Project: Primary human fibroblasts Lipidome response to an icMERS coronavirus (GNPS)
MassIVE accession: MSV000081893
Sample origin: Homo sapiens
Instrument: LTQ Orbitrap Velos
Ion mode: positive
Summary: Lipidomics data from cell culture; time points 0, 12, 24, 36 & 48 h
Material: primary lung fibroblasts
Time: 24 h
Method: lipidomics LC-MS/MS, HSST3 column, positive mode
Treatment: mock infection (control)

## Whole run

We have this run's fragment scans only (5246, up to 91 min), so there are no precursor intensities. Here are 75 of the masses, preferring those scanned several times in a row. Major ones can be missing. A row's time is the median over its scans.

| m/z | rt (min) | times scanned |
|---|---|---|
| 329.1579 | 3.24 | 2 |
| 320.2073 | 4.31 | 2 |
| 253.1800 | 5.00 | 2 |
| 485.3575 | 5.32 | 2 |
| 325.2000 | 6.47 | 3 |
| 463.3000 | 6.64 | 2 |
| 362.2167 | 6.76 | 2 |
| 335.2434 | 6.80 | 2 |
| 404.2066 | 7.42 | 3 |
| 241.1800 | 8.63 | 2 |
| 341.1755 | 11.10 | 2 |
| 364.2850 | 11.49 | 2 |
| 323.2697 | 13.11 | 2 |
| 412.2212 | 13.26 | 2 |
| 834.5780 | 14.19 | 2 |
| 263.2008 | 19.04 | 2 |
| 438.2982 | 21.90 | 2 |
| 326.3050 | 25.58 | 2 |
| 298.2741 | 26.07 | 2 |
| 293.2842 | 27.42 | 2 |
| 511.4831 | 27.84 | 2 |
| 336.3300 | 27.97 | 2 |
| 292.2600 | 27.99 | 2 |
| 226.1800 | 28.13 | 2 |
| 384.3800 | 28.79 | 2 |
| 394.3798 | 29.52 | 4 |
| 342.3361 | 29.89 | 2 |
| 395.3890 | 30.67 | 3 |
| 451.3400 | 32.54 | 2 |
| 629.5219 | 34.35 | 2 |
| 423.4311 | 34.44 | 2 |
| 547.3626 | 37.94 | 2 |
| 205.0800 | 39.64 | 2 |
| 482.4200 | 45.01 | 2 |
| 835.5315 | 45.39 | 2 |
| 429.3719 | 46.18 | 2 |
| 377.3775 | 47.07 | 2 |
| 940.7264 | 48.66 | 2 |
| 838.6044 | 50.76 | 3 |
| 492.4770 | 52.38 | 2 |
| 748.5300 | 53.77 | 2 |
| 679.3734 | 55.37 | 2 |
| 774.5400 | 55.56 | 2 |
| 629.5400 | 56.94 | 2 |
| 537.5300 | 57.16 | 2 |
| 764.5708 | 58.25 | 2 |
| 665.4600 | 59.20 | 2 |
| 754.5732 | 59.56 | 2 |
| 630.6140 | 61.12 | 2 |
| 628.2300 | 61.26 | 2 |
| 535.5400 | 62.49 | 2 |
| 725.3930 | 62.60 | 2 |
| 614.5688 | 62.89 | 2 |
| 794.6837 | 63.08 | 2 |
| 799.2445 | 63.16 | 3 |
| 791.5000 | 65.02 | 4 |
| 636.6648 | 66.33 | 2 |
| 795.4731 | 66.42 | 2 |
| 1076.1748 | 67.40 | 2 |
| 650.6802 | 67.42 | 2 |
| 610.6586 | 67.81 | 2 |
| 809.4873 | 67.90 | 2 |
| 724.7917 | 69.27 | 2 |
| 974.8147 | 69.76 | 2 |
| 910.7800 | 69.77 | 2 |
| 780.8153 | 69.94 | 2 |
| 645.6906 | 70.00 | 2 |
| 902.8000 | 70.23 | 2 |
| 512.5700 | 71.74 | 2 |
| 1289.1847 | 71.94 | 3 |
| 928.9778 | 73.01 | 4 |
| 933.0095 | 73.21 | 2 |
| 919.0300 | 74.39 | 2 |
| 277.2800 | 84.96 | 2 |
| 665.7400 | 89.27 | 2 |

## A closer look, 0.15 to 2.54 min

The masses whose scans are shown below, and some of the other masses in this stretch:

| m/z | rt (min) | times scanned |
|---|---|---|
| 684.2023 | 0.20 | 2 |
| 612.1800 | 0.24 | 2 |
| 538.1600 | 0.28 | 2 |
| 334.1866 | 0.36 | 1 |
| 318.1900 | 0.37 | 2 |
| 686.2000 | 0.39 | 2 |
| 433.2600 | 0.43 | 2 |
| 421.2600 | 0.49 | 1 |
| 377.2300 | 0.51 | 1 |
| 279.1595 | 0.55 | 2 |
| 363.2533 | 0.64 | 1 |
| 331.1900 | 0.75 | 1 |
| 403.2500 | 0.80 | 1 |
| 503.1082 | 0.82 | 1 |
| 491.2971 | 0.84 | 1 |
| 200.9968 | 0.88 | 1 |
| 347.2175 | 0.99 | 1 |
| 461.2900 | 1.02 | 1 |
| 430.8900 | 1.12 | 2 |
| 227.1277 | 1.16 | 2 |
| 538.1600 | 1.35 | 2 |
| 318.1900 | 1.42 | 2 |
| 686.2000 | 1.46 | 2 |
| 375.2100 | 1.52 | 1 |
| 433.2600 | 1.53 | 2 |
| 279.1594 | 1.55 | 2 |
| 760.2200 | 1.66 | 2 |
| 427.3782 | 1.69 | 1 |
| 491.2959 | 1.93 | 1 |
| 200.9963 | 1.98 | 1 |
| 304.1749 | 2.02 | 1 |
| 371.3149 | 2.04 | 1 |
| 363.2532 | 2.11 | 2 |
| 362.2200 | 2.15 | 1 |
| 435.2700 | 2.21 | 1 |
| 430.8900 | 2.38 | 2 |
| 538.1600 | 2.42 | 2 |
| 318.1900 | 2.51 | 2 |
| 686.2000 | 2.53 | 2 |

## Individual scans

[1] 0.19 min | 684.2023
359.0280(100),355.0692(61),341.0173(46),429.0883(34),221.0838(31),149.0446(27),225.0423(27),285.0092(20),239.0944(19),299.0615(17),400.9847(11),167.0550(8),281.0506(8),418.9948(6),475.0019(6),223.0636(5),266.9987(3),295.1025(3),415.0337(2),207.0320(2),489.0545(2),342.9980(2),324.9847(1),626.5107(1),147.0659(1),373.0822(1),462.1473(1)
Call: Likely siloxane background ion.

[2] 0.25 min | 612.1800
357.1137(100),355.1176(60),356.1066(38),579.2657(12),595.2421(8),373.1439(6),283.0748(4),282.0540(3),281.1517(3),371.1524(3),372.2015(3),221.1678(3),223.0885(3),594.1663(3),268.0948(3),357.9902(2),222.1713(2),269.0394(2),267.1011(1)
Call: Likely siloxane background ion. This scan alone may not settle the call.

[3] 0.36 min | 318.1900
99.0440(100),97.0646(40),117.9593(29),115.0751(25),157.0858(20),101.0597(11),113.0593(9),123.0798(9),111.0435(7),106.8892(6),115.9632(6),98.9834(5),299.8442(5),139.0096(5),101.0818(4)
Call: Ion formula probably C15H28NO6+.
Annotated peaks: 157.0858 C8H13O3+; 123.0798 C8H11O+; 115.0751 C6H11O2+; 113.0593 C6H9O2+; 111.0435 C6H7O2+; 101.0597 C5H9O2+; 99.0440 C5H7O2+; 97.0646 C6H9O+

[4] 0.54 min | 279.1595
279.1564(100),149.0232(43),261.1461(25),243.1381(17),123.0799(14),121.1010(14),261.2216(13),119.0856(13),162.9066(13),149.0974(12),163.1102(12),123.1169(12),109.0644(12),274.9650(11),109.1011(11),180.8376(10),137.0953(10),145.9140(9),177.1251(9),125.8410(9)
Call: Ion C16H23O4+, likely [M+H]+ of C16H22O4; structure open.
Annotated peaks: 279.1564 C16H23O4+ precursor; 261.1461 C16H21O3+ (loss of H2O); 243.1381 C16H19O2+ (loss of 2 H2O); 163.1102 C11H15O+; 149.0974 C10H13O+; 149.0232 C8H5O3+; 137.0953 C9H13O+; 123.1169 C9H15+; 123.0799 C8H11O+; 121.1010 C9H13+; 119.0856 C9H11+; 109.1011 C8H13+; 109.0644 C7H9O+

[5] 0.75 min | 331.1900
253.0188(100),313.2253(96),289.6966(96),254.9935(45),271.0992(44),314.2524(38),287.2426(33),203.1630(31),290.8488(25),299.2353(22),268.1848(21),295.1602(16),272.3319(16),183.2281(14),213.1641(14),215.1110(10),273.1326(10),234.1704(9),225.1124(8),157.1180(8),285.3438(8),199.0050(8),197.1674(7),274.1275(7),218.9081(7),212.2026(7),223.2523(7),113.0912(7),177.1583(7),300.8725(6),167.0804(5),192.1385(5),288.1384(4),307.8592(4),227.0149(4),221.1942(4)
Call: Ion formula probably C20H27O4+. Some main peaks are unassigned, so the spectrum may be mixed.

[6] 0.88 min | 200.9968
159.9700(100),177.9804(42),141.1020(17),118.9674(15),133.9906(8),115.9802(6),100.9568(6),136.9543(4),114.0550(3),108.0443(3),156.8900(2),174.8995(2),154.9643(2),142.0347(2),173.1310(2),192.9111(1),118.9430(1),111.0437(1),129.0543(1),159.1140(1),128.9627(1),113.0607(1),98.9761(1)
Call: Likely inorganic or metal-containing ion.

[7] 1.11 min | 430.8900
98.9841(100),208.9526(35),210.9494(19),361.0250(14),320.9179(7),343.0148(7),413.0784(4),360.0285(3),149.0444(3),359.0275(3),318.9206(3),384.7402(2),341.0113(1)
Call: Likely inorganic or metal-containing ion.

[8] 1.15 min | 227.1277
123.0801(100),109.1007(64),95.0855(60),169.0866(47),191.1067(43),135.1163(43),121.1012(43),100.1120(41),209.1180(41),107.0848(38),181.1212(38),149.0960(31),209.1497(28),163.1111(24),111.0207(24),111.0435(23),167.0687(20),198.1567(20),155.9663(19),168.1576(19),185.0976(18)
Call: Ion C12H19O4+, likely [M+H]+ of C12H18O4; structure open.
Annotated peaks: 209.1180 C12H17O3+ (loss of H2O); 191.1067 C12H15O2+ (loss of 2 H2O); 181.1212 C11H17O2+ (loss of CH2O2); 169.0866 C9H13O3+ (loss of C3H6O); 167.0687 C9H11O3+ (loss of C3H8O); 163.1111 C11H15O+ (loss of CH2O2 + H2O); 149.0960 C10H13O+ (loss of C2H6O3); 135.1163 C10H15+ (loss of C2H4O4); 123.0801 C8H11O+; 121.1012 C9H13+; 111.0435 C6H7O2+; 109.1007 C8H13+; 107.0848 C8H11+; 95.0855 C7H11+
Structure candidates for C12H18O4 [M+H]+, most likely first: bis(prop-2-enyl) hexanedioate, C=CCOC(=O)CCCCC(=O)OCC=C (15%); bis(prop-2-enyl) 2-propylpropanedioate, C=CCOC(=O)C(CCC)C(=O)OCC=C (4%); bis(prop-2-enyl) 2-methylpentanedioate, C=CCOC(=O)CCC(C)C(=O)OCC=C (3%); other (78%)

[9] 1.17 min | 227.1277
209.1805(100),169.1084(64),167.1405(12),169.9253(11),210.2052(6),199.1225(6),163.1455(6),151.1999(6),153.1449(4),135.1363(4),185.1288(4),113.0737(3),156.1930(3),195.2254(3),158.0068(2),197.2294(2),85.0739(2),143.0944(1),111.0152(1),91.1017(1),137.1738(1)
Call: Ion formula C12H19O4+; adduct and structure open. This scan alone may not settle the call. Some main peaks are unassigned, so the spectrum may be mixed.

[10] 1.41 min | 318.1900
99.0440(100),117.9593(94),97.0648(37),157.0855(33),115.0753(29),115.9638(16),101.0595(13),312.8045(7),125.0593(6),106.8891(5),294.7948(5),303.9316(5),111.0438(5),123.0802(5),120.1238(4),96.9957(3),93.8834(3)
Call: Ion C15H28NO6+, likely [M+NH4]+ of C15H24O6; structure open.
Annotated peaks: 157.0855 C8H13O3+; 125.0593 C7H9O2+; 123.0802 C8H11O+; 115.0753 C6H11O2+; 111.0438 C6H7O2+; 101.0595 C5H9O2+; 99.0440 C5H7O2+; 97.0648 C6H9O+

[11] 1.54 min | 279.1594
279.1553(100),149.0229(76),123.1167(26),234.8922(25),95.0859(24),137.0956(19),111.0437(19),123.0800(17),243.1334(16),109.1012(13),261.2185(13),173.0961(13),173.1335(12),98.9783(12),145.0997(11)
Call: [M+H]+ of C16H22O4; a weak lead is Butyl isobutyl phthalate, CCCCOC(=O)c1ccccc1C(=O)OCC(C)C or something close to it. Class: Benzene and substituted derivatives.
Annotated peaks: 173.1335 C13H17+; 173.0961 C12H13O+; 149.0229 C8H5O3+; 137.0956 C9H13O+; 123.1167 C9H15+; 123.0800 C8H11O+; 111.0437 C6H7O2+; 109.1012 C8H13+; 95.0859 C7H11+

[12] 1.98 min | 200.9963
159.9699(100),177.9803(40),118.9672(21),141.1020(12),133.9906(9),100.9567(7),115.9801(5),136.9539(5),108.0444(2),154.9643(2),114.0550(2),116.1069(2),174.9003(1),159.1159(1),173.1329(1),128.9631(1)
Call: Likely inorganic or metal-containing ion.

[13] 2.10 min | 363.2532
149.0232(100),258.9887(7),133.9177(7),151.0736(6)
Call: [M+H]+ of C22H34O4; a weak lead is Diheptyl phthalate, CCCCCCCOC(=O)c1ccccc1C(=O)OCCCCCCC or something close to it. Class: Benzene and substituted derivatives.
Annotated peaks: 149.0232 C8H5O3+
Structure candidates for C22H34O4 [M+H]+, most likely first: Diheptyl phthalate, CCCCCCCOC(=O)c1ccccc1C(=O)OCCCCCCC (34%); Diisoheptyl phthalate, CC(C)CCCCOC(=O)c1ccccc1C(=O)OCCCCC(C)C (6%); other (60%)

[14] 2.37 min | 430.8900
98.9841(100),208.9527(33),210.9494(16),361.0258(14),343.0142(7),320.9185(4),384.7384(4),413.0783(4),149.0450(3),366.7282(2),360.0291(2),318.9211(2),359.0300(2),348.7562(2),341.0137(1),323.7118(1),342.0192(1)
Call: Likely inorganic or metal-containing ion.

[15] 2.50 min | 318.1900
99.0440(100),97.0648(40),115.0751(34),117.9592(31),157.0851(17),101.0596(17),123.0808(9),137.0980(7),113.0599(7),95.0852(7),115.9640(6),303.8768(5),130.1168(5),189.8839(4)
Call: Ion C15H28NO6+, likely [M+NH4]+ of C15H24O6; structure open.
Annotated peaks: 157.0851 C8H13O3+; 123.0808 C8H11O+; 115.0751 C6H11O2+; 113.0599 C6H9O2+; 101.0596 C5H9O2+; 99.0440 C5H7O2+; 97.0648 C6H9O+; 95.0852 C7H11+

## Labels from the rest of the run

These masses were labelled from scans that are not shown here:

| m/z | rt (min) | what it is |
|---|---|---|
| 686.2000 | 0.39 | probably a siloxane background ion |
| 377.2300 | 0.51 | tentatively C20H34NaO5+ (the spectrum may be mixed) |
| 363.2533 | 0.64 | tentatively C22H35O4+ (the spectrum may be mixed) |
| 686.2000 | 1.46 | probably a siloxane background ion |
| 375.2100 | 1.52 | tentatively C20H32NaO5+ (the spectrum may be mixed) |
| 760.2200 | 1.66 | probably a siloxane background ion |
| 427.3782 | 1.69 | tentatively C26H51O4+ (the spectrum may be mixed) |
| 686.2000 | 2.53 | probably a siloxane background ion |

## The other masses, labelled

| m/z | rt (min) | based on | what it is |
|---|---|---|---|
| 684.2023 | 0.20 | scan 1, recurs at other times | probably a siloxane background ion (perhaps background, or a peak's tail) |
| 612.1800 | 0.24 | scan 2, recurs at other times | probably a siloxane background ion (perhaps background, or a peak's tail) |
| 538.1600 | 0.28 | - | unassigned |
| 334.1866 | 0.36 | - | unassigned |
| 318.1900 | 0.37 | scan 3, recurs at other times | tentatively C15H28NO6+ (perhaps background, or a peak's tail) |
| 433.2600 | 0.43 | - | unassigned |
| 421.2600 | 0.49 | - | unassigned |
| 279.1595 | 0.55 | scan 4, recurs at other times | probably C16H22O4 [M+H]+ (perhaps background, or a peak's tail) |
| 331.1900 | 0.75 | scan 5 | tentatively C20H27O4+ (the spectrum may be mixed) |
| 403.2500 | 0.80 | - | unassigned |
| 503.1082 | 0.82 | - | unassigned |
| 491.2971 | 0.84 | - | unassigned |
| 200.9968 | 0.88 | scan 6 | probably an inorganic or metal-containing ion |
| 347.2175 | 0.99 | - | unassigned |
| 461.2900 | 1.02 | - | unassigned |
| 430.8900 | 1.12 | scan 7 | probably an inorganic or metal-containing ion |
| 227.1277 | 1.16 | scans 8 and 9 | probably C12H18O4 [M+H]+ |
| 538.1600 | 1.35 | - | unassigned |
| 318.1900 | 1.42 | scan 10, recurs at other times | probably C15H24O6 [M+NH4]+ (perhaps background, or a peak's tail) |
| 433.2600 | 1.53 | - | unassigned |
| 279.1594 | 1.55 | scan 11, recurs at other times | tentatively Butyl isobutyl phthalate or an isomer, C16H22O4 [M+H]+, usually a lab contaminant (perhaps background, or a peak's tail) |
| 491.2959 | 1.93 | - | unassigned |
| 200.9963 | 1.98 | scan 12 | probably an inorganic or metal-containing ion |
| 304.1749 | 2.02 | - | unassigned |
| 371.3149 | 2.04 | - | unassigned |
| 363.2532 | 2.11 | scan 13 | tentatively Diheptyl phthalate or an isomer, C22H34O4 [M+H]+, usually a lab contaminant |
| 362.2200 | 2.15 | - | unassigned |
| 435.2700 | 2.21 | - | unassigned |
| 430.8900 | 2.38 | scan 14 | probably an inorganic or metal-containing ion |
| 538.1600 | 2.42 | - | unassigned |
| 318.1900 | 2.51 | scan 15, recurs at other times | probably C15H24O6 [M+NH4]+ (perhaps background, or a peak's tail) |